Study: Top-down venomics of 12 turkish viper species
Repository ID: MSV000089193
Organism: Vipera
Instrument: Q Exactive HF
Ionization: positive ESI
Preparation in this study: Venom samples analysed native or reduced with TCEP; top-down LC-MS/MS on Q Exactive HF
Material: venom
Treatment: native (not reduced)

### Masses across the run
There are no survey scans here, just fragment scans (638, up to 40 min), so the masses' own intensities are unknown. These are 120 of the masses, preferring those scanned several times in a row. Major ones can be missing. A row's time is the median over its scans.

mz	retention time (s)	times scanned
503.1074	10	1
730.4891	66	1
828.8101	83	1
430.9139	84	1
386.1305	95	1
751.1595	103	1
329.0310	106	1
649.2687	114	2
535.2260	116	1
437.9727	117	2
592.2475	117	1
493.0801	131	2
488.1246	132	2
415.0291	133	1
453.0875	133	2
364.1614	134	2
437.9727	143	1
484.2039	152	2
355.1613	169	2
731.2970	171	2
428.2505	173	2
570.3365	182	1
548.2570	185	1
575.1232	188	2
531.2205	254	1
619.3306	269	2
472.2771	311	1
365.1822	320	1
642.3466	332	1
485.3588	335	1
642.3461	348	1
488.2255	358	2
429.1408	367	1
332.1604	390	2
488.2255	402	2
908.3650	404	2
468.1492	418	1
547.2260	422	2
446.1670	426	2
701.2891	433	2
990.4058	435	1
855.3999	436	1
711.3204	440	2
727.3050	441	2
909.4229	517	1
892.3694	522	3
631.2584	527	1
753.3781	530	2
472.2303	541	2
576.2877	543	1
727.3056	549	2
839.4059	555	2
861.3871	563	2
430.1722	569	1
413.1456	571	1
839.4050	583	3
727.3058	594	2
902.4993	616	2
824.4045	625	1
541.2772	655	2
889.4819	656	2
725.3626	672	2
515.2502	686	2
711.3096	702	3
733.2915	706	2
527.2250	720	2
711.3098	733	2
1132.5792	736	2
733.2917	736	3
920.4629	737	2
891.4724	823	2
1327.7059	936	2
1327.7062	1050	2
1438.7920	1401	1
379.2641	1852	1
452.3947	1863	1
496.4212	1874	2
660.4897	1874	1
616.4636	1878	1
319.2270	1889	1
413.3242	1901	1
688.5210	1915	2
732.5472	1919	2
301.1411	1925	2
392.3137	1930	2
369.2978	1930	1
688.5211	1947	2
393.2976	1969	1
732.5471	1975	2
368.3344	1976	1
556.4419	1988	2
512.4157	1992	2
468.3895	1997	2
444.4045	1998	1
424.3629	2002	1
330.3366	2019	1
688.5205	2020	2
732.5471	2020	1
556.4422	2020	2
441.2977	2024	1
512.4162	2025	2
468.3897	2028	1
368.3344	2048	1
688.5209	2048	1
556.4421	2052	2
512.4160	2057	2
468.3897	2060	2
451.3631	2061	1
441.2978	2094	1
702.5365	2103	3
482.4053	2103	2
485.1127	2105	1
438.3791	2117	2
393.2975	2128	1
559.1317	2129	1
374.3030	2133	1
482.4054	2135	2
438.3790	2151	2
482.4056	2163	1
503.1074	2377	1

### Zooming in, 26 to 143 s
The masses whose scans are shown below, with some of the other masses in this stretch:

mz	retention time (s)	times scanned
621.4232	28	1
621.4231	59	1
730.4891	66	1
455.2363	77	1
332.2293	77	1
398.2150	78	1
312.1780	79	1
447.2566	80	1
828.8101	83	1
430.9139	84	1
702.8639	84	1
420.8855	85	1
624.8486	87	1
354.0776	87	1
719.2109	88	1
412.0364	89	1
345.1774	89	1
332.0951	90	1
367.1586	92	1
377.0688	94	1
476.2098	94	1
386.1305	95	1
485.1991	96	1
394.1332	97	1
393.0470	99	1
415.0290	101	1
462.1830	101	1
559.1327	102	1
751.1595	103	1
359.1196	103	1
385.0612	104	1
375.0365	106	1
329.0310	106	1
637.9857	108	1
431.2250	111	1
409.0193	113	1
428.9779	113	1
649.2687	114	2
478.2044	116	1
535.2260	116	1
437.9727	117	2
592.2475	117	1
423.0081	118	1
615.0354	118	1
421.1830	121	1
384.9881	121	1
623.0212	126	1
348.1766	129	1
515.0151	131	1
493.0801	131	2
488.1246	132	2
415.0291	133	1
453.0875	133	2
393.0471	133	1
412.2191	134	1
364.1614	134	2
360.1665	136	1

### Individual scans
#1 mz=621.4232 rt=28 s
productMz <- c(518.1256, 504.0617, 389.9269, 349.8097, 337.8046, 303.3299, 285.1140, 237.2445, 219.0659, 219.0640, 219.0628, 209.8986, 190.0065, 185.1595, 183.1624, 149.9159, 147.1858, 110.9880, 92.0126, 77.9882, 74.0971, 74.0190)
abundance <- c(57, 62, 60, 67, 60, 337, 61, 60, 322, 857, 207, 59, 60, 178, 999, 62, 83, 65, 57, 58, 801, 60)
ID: Fragments with one fitting formula: 74.0971 C4H12N+.

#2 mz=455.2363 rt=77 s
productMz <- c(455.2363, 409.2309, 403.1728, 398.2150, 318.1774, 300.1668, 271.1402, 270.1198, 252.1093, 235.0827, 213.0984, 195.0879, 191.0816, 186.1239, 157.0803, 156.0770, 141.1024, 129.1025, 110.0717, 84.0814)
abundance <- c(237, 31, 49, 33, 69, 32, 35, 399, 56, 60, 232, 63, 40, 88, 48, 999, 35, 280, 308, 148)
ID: Likely formula C18H30N8O6 ([M+H]+, ion C18H31N8O6+). (p = 1.00). Class: Polypeptides.
Annotated peaks: 84.0814 = C5H10N+; 110.0717 = C5H8N3+; 129.1025 = C6H13N2O+; 156.0770 = C6H10N3O2+; 186.1239 = C8H16N3O2+; 213.0984 = C8H13N4O3+; 235.0827 = C10H11N4O3+; 252.1093 = C10H14N5O3+; 270.1198 = C10H16N5O4+; 318.1774 = C12H24N5O5+; 455.2363 = precursor

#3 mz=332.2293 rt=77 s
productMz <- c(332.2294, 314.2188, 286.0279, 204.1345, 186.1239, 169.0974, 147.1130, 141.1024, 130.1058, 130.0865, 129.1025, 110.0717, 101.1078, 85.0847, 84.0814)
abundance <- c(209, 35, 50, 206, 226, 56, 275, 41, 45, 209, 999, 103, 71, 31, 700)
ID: Ion formula C14H30N5O4+; adduct and structure open. (p = 1.00).
Annotated peaks: 84.0814 = C5H10N+; 101.1078 = C5H13N2+; 110.0717 = C5H8N3+; 129.1025 = C6H13N2O+; 130.0865 = C6H12NO2+; 141.1024 = C7H13N2O+; 147.1130 = C6H15N2O2+; 169.0974 = C8H13N2O2+; 186.1239 = C8H16N3O2+; 204.1345 = C8H18N3O3+; 332.2294 = precursor

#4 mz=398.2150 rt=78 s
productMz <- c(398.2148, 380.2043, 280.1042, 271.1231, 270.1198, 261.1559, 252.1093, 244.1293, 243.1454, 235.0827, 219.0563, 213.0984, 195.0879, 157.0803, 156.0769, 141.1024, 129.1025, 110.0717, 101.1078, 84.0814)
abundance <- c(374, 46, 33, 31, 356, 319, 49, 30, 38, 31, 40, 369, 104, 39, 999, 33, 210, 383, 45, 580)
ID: Likely formula C16H27N7O5 ([M+H]+, ion C16H28N7O5+). (p = 1.00). Class: Polypeptides.
Annotated peaks: 84.0814 = C5H10N+; 101.1078 = C5H13N2+; 110.0717 = C5H8N3+; 129.1025 = C6H13N2O+; 156.0769 = C6H10N3O2+; 195.0879 = C8H11N4O2+; 213.0984 = C8H13N4O3+; 252.1093 = C10H14N5O3+; 261.1559 = C10H21N4O4+; 270.1198 = C10H16N5O4+; 380.2043 = C16H26N7O4+ (loss of H2O); 398.2148 = precursor
Ranked candidates for C16H27N7O5 [M+H]+: 0.24 NCCCCC(N)C(=O)NCC(=O)NCC(=O)NC(Cc1cnc[nH]1)C(=O)O (in silico); 0.76 other

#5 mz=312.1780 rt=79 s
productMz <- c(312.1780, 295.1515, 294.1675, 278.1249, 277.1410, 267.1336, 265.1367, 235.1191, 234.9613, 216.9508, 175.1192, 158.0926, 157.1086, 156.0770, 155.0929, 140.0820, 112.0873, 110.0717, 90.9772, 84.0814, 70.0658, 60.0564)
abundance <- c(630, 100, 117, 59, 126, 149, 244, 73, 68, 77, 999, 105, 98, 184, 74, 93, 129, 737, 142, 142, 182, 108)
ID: Likely formula C12H21N7O3 ([M+H]+, ion C12H22N7O3+). (p = 0.95). Class: Carboxylic acids and derivatives.
Annotated peaks: 70.0658 = C4H8N+; 84.0814 = C5H10N+; 110.0717 = C5H8N3+; 112.0873 = C5H10N3+; 140.0820 = C6H10N3O+; 155.0929 = C6H11N4O+; 156.0770 = C6H10N3O2+; 157.1086 = C6H13N4O+; 158.0926 = C6H12N3O2+; 175.1192 = C6H15N4O2+; 235.1191 = C11H15N4O2+ (loss of CH7N3O); 267.1336 = C11H17N5O3+•; 277.1410 = C12H17N6O2+ (loss of H2O + NH3); 294.1675 = C12H20N7O2+ (loss of H2O); 295.1515 = C12H19N6O3+ (loss of NH3); 312.1780 = precursor

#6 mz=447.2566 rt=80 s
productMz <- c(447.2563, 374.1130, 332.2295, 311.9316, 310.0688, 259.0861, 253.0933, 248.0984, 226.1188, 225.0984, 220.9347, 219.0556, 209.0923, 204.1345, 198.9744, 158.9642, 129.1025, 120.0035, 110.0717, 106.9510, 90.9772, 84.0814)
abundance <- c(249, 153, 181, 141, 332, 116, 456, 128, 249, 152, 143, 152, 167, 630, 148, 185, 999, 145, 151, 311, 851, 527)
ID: Fragments with one fitting formula: 129.1025 C6H13N2O+, 110.0717 C5H8N3+, 84.0814 C5H10N+.

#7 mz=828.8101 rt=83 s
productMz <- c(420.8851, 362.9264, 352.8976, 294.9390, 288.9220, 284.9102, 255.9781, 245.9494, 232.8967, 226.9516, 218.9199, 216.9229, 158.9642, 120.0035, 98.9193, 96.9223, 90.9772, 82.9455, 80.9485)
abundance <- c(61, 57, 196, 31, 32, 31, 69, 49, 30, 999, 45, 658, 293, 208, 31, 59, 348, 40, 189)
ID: Reads as salt cluster ion (C11H11O22ClNa13+). (p = 0.81)

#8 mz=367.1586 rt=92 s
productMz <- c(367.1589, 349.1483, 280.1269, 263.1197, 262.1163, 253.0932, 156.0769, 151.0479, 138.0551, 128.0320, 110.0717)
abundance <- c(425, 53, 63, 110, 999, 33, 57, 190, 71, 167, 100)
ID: Likely formula C14H24N4O6 ([M+Na]+, ion C14H24N4NaO6+). (p = 0.94).
Annotated peaks: 110.0717 = C5H8N3+; 128.0320 = C3H7NNaO3+; 138.0551 = C7H8NO2+; 151.0479 = C5H8N2NaO2+; 156.0769 = C6H10N3O2+; 262.1163 = C11H17N3NaO3+; 280.1269 = C11H19N3NaO4+ (loss of C3H5NO2); 349.1483 = C14H22N4NaO5+ (loss of H2O); 367.1589 = precursor
Ranked candidates for C14H24N4O6 [M+Na]+: 0.44 NCCCCC(NC(=O)C1CCC(=O)N1)C(=O)NC(CO)C(=O)O; 0.56 other

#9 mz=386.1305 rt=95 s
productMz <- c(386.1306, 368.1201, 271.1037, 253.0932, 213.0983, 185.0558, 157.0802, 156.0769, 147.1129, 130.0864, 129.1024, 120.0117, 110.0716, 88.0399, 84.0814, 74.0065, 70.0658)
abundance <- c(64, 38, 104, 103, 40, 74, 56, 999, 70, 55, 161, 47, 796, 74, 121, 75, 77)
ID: Likely formula C14H19N5O8 ([M+H]+, ion C14H20N5O8+). (p = 0.82).
Annotated peaks: 70.0658 = C4H8N+; 84.0814 = C5H10N+; 88.0399 = C3H6NO2+; 110.0716 = C5H8N3+; 129.1024 = C6H13N2O+; 130.0864 = C6H12NO2+; 147.1129 = C6H15N2O2+; 156.0769 = C6H10N3O2+; 185.0558 = C7H9N2O4+; 271.1037 = C10H15N4O5+; 386.1306 = precursor
Ranked candidates for C14H19N5O8 [M+H]+: 0.20 NC(CC(=O)O)C(=O)NC(CC(=O)O)C(=O)NC(Cc1cnc[nH]1)C(=O)O; 0.04 NC(CC(=O)NC(CC(=O)NC(Cc1cnc[nH]1)C(=O)O)C(=O)O)C(=O)O (in silico); 0.76 other

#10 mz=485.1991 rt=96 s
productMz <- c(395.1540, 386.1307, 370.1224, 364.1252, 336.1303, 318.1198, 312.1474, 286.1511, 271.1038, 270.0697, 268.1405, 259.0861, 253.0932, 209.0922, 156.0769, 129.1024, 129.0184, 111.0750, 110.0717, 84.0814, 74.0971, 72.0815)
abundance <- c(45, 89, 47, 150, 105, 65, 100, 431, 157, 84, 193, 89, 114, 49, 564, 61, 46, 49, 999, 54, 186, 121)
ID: Likely formula C19H28N6O9 ([M+H]+, ion C19H29N6O9+). (p = 0.96).
Annotated peaks: 72.0815 = C4H10N+; 74.0971 = C4H12N+; 84.0814 = C5H10N+; 110.0717 = C5H8N3+; 129.0184 = C5H5O4+; 129.1024 = C6H13N2O+; 156.0769 = C6H10N3O2+; 209.0922 = C10H13N2O3+; 270.0697 = C5H12N5O8+; 312.1474 = C16H18N5O2+; 364.1252 = C15H18N5O6+; 386.1307 = C14H20N5O8+ (loss of C5H9NO); 395.1540 = C12H23N6O9+ (loss of C7H6)

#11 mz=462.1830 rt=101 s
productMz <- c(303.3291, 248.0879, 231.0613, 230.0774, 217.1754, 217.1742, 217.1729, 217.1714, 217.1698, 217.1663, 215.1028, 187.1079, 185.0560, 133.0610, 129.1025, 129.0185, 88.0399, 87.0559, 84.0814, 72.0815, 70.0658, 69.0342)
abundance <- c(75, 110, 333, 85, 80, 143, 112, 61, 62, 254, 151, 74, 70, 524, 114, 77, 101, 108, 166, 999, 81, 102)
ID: Ion formula probably C17H28N5O10+. (p = 0.69).
Annotated peaks: 69.0342 = C4H5O+; 70.0658 = C4H8N+; 72.0815 = C4H10N+; 84.0814 = C5H10N+; 87.0559 = C3H7N2O+; 88.0399 = C3H6NO2+; 129.0185 = C5H5O4+; 129.1025 = C6H13N2O+; 133.0610 = C4H9N2O3+; 185.0560 = C7H9N2O4+; 187.1079 = C8H15N2O3+; 215.1028 = C9H15N2O4+; 217.1663 = C9H21N4O2+; 217.1698 = C14H21N2+; 217.1714 = C14H21N2+; 230.0774 = C8H12N3O5+; 231.0613 = C8H11N2O6+; 248.0879 = C8H14N3O6+

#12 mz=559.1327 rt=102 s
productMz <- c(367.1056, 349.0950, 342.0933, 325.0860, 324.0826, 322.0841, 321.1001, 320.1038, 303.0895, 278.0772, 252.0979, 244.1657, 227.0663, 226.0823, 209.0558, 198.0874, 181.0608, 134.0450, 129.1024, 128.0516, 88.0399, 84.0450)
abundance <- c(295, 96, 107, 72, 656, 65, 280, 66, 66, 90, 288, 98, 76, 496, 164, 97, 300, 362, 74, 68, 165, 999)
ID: Formula C22H19FN8O9 ([M+H]+), rings plus double bonds: 17. No structure assigned.
Annotated peaks: 84.0450 = C4H6NO+; 88.0399 = C3H6NO2+; 128.0516 = C6H7FNO+; 129.1024 = C6H13N2O+; 134.0450 = C4H8NO4+; 181.0608 = C8H9N2O3+; 198.0874 = C8H12N3O3+; 226.0823 = C9H12N3O4+; 252.0979 = C11H14N3O4+; 278.0772 = C12H12N3O5+; 320.1038 = C18H14N3O3+

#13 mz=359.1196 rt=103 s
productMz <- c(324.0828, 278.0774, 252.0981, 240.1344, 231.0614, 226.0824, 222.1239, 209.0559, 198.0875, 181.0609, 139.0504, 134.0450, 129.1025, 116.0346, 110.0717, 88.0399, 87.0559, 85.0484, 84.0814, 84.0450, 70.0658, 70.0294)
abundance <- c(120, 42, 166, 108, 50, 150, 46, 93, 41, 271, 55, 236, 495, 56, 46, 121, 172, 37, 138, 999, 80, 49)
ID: Likely formula C13H18N4O8 ([M+H]+, ion C13H19N4O8+). (p = 0.99). Class: Peptidomimetics.
Annotated peaks: 70.0294 = C3H4NO+; 70.0658 = C4H8N+; 84.0450 = C4H6NO+; 84.0814 = C5H10N+; 87.0559 = C3H7N2O+; 88.0399 = C3H6NO2+; 110.0717 = C5H8N3+; 116.0346 = C4H6NO3+; 129.1025 = C6H13N2O+; 134.0450 = C4H8NO4+; 139.0504 = C6H7N2O2+; 181.0609 = C8H9N2O3+; 198.0875 = C8H12N3O3+; 209.0559 = C9H9N2O4+; 222.1239 = C11H16N3O2+; 226.0824 = C9H12N3O4+; 231.0614 = C8H11N2O6+; 240.1344 = C11H18N3O3+; 252.0981 = C11H14N3O4+; 278.0774 = C12H12N3O5+; 324.0828 = C13H14N3O7+ (loss of H2O + NH3)
Ranked candidates for C13H18N4O8 [M+H]+: 0.21 NC(=O)CC(NC(=O)C1CCC(=O)N1)C(=O)NC(CC(=O)O)C(=O)O (in silico); 0.79 other

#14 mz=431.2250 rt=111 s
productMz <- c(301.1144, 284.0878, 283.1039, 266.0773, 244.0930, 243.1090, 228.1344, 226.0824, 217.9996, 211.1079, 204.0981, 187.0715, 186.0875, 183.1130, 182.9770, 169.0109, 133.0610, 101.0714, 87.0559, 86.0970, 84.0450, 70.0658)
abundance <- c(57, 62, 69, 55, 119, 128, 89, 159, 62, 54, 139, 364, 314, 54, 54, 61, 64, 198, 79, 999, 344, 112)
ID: Likely formula C17H30N6O7 ([M+H]+, ion C17H31N6O7+). (p = 0.98).
Annotated peaks: 70.0658 = C4H8N+; 84.0450 = C4H6NO+; 86.0970 = C5H12N+; 87.0559 = C3H7N2O+; 101.0714 = C4H9N2O+; 133.0610 = C4H9N2O3+; 183.1130 = C9H15N2O2+; 186.0875 = C7H12N3O3+; 187.0715 = C7H11N2O4+; 204.0981 = C7H14N3O4+; 211.1079 = C10H15N2O3+; 226.0824 = C9H12N3O4+; 228.1344 = C10H18N3O3+; 243.1090 = C9H15N4O4+; 244.0930 = C9H14N3O5+; 283.1039 = C11H15N4O5+; 284.0878 = C11H14N3O6+; 301.1144 = C11H17N4O6+

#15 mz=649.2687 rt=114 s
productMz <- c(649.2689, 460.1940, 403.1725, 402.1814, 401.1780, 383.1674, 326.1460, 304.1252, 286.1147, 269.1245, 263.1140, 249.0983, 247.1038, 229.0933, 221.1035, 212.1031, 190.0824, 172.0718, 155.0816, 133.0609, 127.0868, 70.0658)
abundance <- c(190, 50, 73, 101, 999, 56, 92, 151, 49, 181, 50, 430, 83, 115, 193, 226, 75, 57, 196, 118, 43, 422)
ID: Likely formula C26H36N10O10 ([M+H]+, ion C26H37N10O10+). (p = 0.97). Class: Polypeptides.
Annotated peaks: 70.0658 = C4H8N+; 127.0868 = C6H11N2O+; 133.0609 = C4H9N2O3+; 155.0816 = C7H11N2O2+; 172.0718 = C6H10N3O3+; 190.0824 = C6H12N3O4+; 212.1031 = C9H14N3O3+; 247.1038 = C8H15N4O5+; 649.2689 = precursor
Ranked candidates for C26H36N10O10 [M+H]+: 0.14 O=C(O)CNC(=O)CNC(=O)CNC(=O)CNC(=O)CNC(=O)C1CCCN1C(=O)C(Cc1cnc[nH]1)NC(=O)C1CCC(=O)N1 (in silico); 0.86 other

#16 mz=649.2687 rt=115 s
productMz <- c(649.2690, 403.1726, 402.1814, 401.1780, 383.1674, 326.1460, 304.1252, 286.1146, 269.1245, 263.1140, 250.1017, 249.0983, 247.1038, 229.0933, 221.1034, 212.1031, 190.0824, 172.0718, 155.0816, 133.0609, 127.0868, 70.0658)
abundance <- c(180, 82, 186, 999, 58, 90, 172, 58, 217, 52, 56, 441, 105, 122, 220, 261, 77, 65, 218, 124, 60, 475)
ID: Likely formula C26H36N10O10 ([M+H]+, ion C26H37N10O10+). (p = 0.97).
Annotated peaks: 70.0658 = C4H8N+; 127.0868 = C6H11N2O+; 133.0609 = C4H9N2O3+; 155.0816 = C7H11N2O2+; 172.0718 = C6H10N3O3+; 190.0824 = C6H12N3O4+; 212.1031 = C9H14N3O3+; 247.1038 = C8H15N4O5+; 649.2690 = precursor
Ranked candidates for C26H36N10O10 [M+H]+: 0.14 O=C(O)CNC(=O)CNC(=O)CNC(=O)CNC(=O)CNC(=O)C1CCCN1C(=O)C(Cc1cnc[nH]1)NC(=O)C1CCC(=O)N1 (in silico); 0.86 other

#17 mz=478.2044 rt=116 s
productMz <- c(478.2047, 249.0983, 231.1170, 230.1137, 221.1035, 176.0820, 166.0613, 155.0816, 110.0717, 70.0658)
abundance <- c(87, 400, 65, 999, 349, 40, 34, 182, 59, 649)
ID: Ion formula C20H28N7O7+; adduct and structure open. (p = 1.00).
Annotated peaks: 70.0658 = C4H8N+; 110.0717 = C5H8N3+; 155.0816 = C7H11N2O2+; 176.0820 = C9H10N3O+; 230.1137 = C9H16N3O4+; 478.2047 = precursor

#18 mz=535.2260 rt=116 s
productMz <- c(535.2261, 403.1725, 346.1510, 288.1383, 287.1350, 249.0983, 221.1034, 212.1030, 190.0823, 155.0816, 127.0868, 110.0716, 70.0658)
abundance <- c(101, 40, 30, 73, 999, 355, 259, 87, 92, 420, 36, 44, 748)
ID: Likely formula C22H30N8O8 ([M+H]+, ion C22H31N8O8+). (p = 0.99). Class: Polypeptides.
Annotated peaks: 70.0658 = C4H8N+; 110.0716 = C5H8N3+; 155.0816 = C7H11N2O2+; 190.0823 = C6H12N3O4+; 212.1030 = C9H14N3O3+; 403.1725 = C18H23N6O5+; 535.2261 = precursor
Ranked candidates for C22H30N8O8 [M+H]+: 0.12 O=C(O)CNC(=O)CNC(=O)CNC(=O)C1CCCN1C(=O)C(Cc1cnc[nH]1)NC(=O)C1CCC(=O)N1 (in silico); 0.88 other

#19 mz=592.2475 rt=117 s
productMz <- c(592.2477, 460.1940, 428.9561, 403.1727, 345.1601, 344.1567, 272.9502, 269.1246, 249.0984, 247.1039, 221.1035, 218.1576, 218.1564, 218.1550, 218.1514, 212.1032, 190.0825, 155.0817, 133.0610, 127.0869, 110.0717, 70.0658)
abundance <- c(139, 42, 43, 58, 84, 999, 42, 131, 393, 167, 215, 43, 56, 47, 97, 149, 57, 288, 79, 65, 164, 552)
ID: Fragments with one fitting formula: 155.0817 C7H11N2O2+, 127.0869 C6H11N2O+, 110.0717 C5H8N3+, 70.0658 C4H8N+.

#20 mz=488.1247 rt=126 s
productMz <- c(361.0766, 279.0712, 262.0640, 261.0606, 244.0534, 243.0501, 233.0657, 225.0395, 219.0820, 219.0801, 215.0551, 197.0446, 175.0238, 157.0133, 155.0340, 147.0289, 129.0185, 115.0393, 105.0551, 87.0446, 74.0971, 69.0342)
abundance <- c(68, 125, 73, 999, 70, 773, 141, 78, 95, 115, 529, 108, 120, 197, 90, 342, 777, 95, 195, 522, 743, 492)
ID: Ion formula C16H26NO16+; adduct and structure open. (p = 0.99). Class: Carboxylic acids and derivatives.
Annotated peaks: 69.0342 = C4H5O+; 87.0446 = C4H7O2+; 105.0551 = C4H9O3+; 115.0393 = C5H7O3+; 129.0185 = C5H5O4+; 147.0289 = C5H7O5+; 155.0340 = C7H7O4+; 157.0133 = C6H5O5+; 175.0238 = C6H7O6+; 197.0446 = C9H9O5+; 215.0551 = C9H11O6+; 225.0395 = C10H9O6+; 233.0657 = C9H13O7+; 243.0501 = C10H11O7+; 261.0606 = C10H13O8+; 279.0712 = C10H15O9+; 361.0766 = C14H17O11+

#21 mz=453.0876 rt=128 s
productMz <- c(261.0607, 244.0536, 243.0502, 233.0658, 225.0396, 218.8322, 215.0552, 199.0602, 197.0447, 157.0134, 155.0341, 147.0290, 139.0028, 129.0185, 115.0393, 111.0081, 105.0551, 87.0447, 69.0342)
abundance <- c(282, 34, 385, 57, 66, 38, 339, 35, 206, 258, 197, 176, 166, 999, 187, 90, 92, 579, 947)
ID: Likely formula C16H20O15 ([M+H]+, ion C16H21O15+). (p = 0.81).
Annotated peaks: 69.0342 = C4H5O+; 87.0447 = C4H7O2+; 105.0551 = C4H9O3+; 111.0081 = C5H3O3+; 115.0393 = C5H7O3+; 129.0185 = C5H5O4+; 147.0290 = C5H7O5+; 155.0341 = C7H7O4+; 157.0134 = C6H5O5+; 197.0447 = C9H9O5+; 215.0552 = C9H11O6+; 225.0396 = C10H9O6+; 233.0658 = C9H13O7+; 243.0502 = C10H11O7+; 261.0607 = C10H13O8+

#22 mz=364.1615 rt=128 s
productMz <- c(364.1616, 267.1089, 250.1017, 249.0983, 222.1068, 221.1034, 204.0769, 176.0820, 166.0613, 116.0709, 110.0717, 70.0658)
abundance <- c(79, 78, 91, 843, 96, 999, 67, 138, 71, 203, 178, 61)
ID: [M+H]+, C16H21N5O5, O=C(NC(Cc1cnc[nH]1)C(=O)N1CCCC1C(=O)O)C1CCC(=O)N1, Pglu-his-pro [level 2] Stereochemistry is not determined.
Annotated peaks: 70.0658 = C4H8N+ pyrrolinium (proline/pyrrolidine immonium); 110.0717 = C5H8N3+ histidine immonium; 116.0709 = C5H10NO2+; 166.0613 = C7H8N3O2+; 176.0820 = C9H10N3O+; 204.0769 = C10H10N3O2+; 221.1034 = C10H13N4O2+; 249.0983 = C11H13N4O3+; 267.1089 = C11H15N4O4+ (loss of C5H7NO); 364.1616 = precursor

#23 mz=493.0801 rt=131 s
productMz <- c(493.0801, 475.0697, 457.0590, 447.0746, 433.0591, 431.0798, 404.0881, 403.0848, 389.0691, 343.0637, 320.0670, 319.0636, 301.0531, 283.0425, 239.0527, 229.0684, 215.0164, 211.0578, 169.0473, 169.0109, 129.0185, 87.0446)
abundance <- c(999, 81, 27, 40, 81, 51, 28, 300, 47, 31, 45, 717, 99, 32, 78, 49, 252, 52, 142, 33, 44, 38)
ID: Likely formula C16H22O16 ([M+Na]+, ion C16H22NaO16+). (p = 0.99). Class: Carboxylic acids and derivatives.
Annotated peaks: 87.0446 = C4H7O2+; 129.0185 = C5H5O4+; 169.0109 = C5H6NaO5+; 169.0473 = C6H10NaO4+; 211.0578 = C8H12NaO5+; 215.0164 = C6H8NaO7+; 229.0684 = C8H14NaO6+; 239.0527 = C9H12NaO6+; 283.0425 = C10H12NaO8+; 301.0531 = C10H14NaO9+; 319.0636 = C10H16NaO10+; 343.0637 = C12H16NaO10+; 389.0691 = C13H18NaO12+; 403.0848 = C14H20NaO12+ (loss of C2H2O4); 431.0798 = C15H20NaO13+ (loss of CH2O3); 433.0591 = C14H18NaO14+ (loss of C2H4O2); 447.0746 = C15H20NaO14+ (loss of CH2O2); 475.0697 = C16H20NaO15+ (loss of H2O); 493.0801 = precursor
Ranked candidates for C16H22O16 [M+Na]+: 0.18 O=C(O)CC(O)(CC(=O)OCC(O)C(O)COC(=O)CC(O)(CC(=O)O)C(=O)O)C(=O)O (in silico); 0.03 O=C(O)CC(O)(CC(=O)OCC(O)C(CO)OC(=O)CC(O)(CC(=O)O)C(=O)O)C(=O)O (in silico); 0.79 other

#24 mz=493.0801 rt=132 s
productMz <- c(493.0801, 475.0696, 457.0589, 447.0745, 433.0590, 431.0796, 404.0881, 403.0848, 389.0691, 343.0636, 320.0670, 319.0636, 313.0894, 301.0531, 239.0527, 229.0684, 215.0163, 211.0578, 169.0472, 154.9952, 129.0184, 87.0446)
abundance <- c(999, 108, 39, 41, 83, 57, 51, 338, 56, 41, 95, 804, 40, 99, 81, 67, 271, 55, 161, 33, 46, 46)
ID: Likely formula C16H22O16 ([M+Na]+, ion C16H22NaO16+). (p = 0.99). Class: Carboxylic acids and derivatives.
Annotated peaks: 87.0446 = C4H7O2+; 129.0184 = C5H5O4+; 154.9952 = C4H4NaO5+; 169.0472 = C6H10NaO4+; 211.0578 = C8H12NaO5+; 215.0163 = C6H8NaO7+; 229.0684 = C8H14NaO6+; 239.0527 = C9H12NaO6+; 301.0531 = C10H14NaO9+; 313.0894 = C12H18NaO8+; 319.0636 = C10H16NaO10+; 343.0636 = C12H16NaO10+; 389.0691 = C13H18NaO12+; 403.0848 = C14H20NaO12+ (loss of C2H2O4); 431.0796 = C15H20NaO13+ (loss of CH2O3); 433.0590 = C14H18NaO14+ (loss of C2H4O2); 447.0745 = C15H20NaO14+ (loss of CH2O2); 475.0696 = C16H20NaO15+ (loss of H2O); 493.0801 = precursor
Ranked candidates for C16H22O16 [M+Na]+: 0.18 O=C(O)CC(O)(CC(=O)OCC(O)C(O)COC(=O)CC(O)(CC(=O)O)C(=O)O)C(=O)O (in silico); 0.03 O=C(O)CC(O)(CC(=O)OCC(O)C(CO)OC(=O)CC(O)(CC(=O)O)C(=O)O)C(=O)O (in silico); 0.79 other

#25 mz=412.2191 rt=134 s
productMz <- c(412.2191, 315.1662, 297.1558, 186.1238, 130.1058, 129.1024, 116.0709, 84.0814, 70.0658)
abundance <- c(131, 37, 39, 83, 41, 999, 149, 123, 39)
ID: Likely formula C18H29N5O6 ([M+H]+, ion C18H30N5O6+). (p = 0.99). Class: Polypeptides.
Annotated peaks: 84.0814 = C5H10N+; 116.0709 = C5H10NO2+; 129.1024 = C6H13N2O+; 186.1238 = C8H16N3O2+; 412.2191 = precursor
Ranked candidates for C18H29N5O6 [M+H]+: 0.14 NCCCCC(NC(=O)CNC(=O)C1CCC(=O)N1)C(=O)N1CCCC1C(=O)O (in silico); 0.86 other

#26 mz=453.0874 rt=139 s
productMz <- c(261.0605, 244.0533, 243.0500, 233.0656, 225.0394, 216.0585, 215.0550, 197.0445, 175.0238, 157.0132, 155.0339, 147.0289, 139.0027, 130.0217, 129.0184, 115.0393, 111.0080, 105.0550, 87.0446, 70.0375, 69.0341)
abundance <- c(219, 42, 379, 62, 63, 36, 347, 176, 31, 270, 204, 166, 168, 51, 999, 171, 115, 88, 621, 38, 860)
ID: Likely formula C16H20O15 ([M+H]+, ion C16H21O15+). (p = 0.81).
Annotated peaks: 69.0341 = C4H5O+; 87.0446 = C4H7O2+; 105.0550 = C4H9O3+; 111.0080 = C5H3O3+; 115.0393 = C5H7O3+; 129.0184 = C5H5O4+; 147.0289 = C5H7O5+; 155.0339 = C7H7O4+; 157.0132 = C6H5O5+; 197.0445 = C9H9O5+; 215.0550 = C9H11O6+; 225.0394 = C10H9O6+; 233.0656 = C9H13O7+; 243.0500 = C10H11O7+; 261.0605 = C10H13O8+

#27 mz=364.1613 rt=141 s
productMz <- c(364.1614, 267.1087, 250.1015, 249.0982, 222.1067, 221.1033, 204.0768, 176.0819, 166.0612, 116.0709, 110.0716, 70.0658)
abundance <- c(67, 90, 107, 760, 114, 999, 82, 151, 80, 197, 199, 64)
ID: Level 2: Pglu-his-pro | C16H21N5O5 | [M+H]+ | O=C1CCC(C(=O)NC(Cc2cnc[nH]2)C(=O)N2CCCC2C(=O)O)N1.
Annotated peaks: 70.0658 = C4H8N+ pyrrolinium (proline/pyrrolidine immonium); 110.0716 = C5H8N3+ histidine immonium; 116.0709 = C5H10NO2+; 166.0612 = C7H8N3O2+; 176.0819 = C9H10N3O+; 204.0768 = C10H10N3O2+; 221.1033 = C10H13N4O2+; 249.0982 = C11H13N4O3+; 267.1087 = C11H15N4O4+ (loss of C5H7NO); 364.1614 = precursor

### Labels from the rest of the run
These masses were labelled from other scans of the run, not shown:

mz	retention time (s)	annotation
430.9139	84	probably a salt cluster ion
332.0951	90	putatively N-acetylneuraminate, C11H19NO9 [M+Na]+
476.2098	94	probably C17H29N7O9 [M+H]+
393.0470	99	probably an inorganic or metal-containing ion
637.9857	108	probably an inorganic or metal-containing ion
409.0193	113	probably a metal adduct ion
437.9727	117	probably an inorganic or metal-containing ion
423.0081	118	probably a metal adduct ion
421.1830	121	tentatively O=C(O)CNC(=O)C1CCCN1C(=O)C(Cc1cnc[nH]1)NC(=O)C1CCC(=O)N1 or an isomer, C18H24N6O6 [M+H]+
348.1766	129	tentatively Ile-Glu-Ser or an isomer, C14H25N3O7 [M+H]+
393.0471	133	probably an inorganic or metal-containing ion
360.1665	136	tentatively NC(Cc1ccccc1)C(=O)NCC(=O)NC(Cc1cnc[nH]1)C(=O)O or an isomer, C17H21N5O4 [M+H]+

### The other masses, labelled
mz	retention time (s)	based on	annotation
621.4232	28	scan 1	not assigned
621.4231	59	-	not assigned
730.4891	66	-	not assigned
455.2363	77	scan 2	probably C18H30N8O6 [M+H]+
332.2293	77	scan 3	C14H30N5O4+
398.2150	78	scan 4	probably C16H27N7O5 [M+H]+
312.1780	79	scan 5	probably C12H21N7O3 [M+H]+
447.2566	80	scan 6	not assigned
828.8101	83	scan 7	probably a salt cluster ion
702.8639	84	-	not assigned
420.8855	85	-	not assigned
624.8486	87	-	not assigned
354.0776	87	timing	probably [M+2Na-H]+ of the molecule that gives 332.0951 (putatively N-acetylneuraminate)
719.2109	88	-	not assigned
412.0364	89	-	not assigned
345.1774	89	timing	probably [M+H]+ of the molecule that gives 367.1586 (C14H24N4O6)
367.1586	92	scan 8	probably C14H24N4O6 [M+Na]+
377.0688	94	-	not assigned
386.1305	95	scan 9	probably C14H19N5O8 [M+H]+
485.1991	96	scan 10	probably C19H28N6O9 [M+H]+
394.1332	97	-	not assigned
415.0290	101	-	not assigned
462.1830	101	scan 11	tentatively C17H28N5O10+
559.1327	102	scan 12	probably C22H19FN8O9 [M+H]+
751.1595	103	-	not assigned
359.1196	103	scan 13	probably C13H18N4O8 [M+H]+
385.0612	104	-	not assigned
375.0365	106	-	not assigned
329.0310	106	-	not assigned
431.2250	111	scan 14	probably C17H30N6O7 [M+H]+
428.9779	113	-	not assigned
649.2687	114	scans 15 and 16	probably C26H36N10O10 [M+H]+
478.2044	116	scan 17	C20H28N7O7+
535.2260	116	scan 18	probably C22H30N8O8 [M+H]+
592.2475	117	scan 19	not assigned
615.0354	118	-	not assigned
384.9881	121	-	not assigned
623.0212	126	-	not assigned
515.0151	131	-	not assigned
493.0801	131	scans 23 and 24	probably C16H22O16 [M+Na]+
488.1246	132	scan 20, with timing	probably [M+NH4]+ of the molecule that gives 493.0801 (C16H22O16)
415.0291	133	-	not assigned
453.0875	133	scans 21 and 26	probably C16H20O15 [M+H]+
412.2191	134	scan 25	probably C18H29N5O6 [M+H]+
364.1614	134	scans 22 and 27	putatively Pglu-his-pro, C16H21N5O5 [M+H]+

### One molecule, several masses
- At 90 s, 2 masses probably come from one molecule, putatively N-acetylneuraminate (C11H19NO9): 332.0951 [M+Na]+ and 354.0776 [M+2Na-H]+.
- At 92 s, 2 masses probably come from one molecule, C14H24N4O6: 367.1586 [M+Na]+ and 345.1774 [M+H]+.
- At 131 s, 2 masses probably come from one molecule, C16H22O16: 493.0801 [M+Na]+ and 488.1246 [M+NH4]+.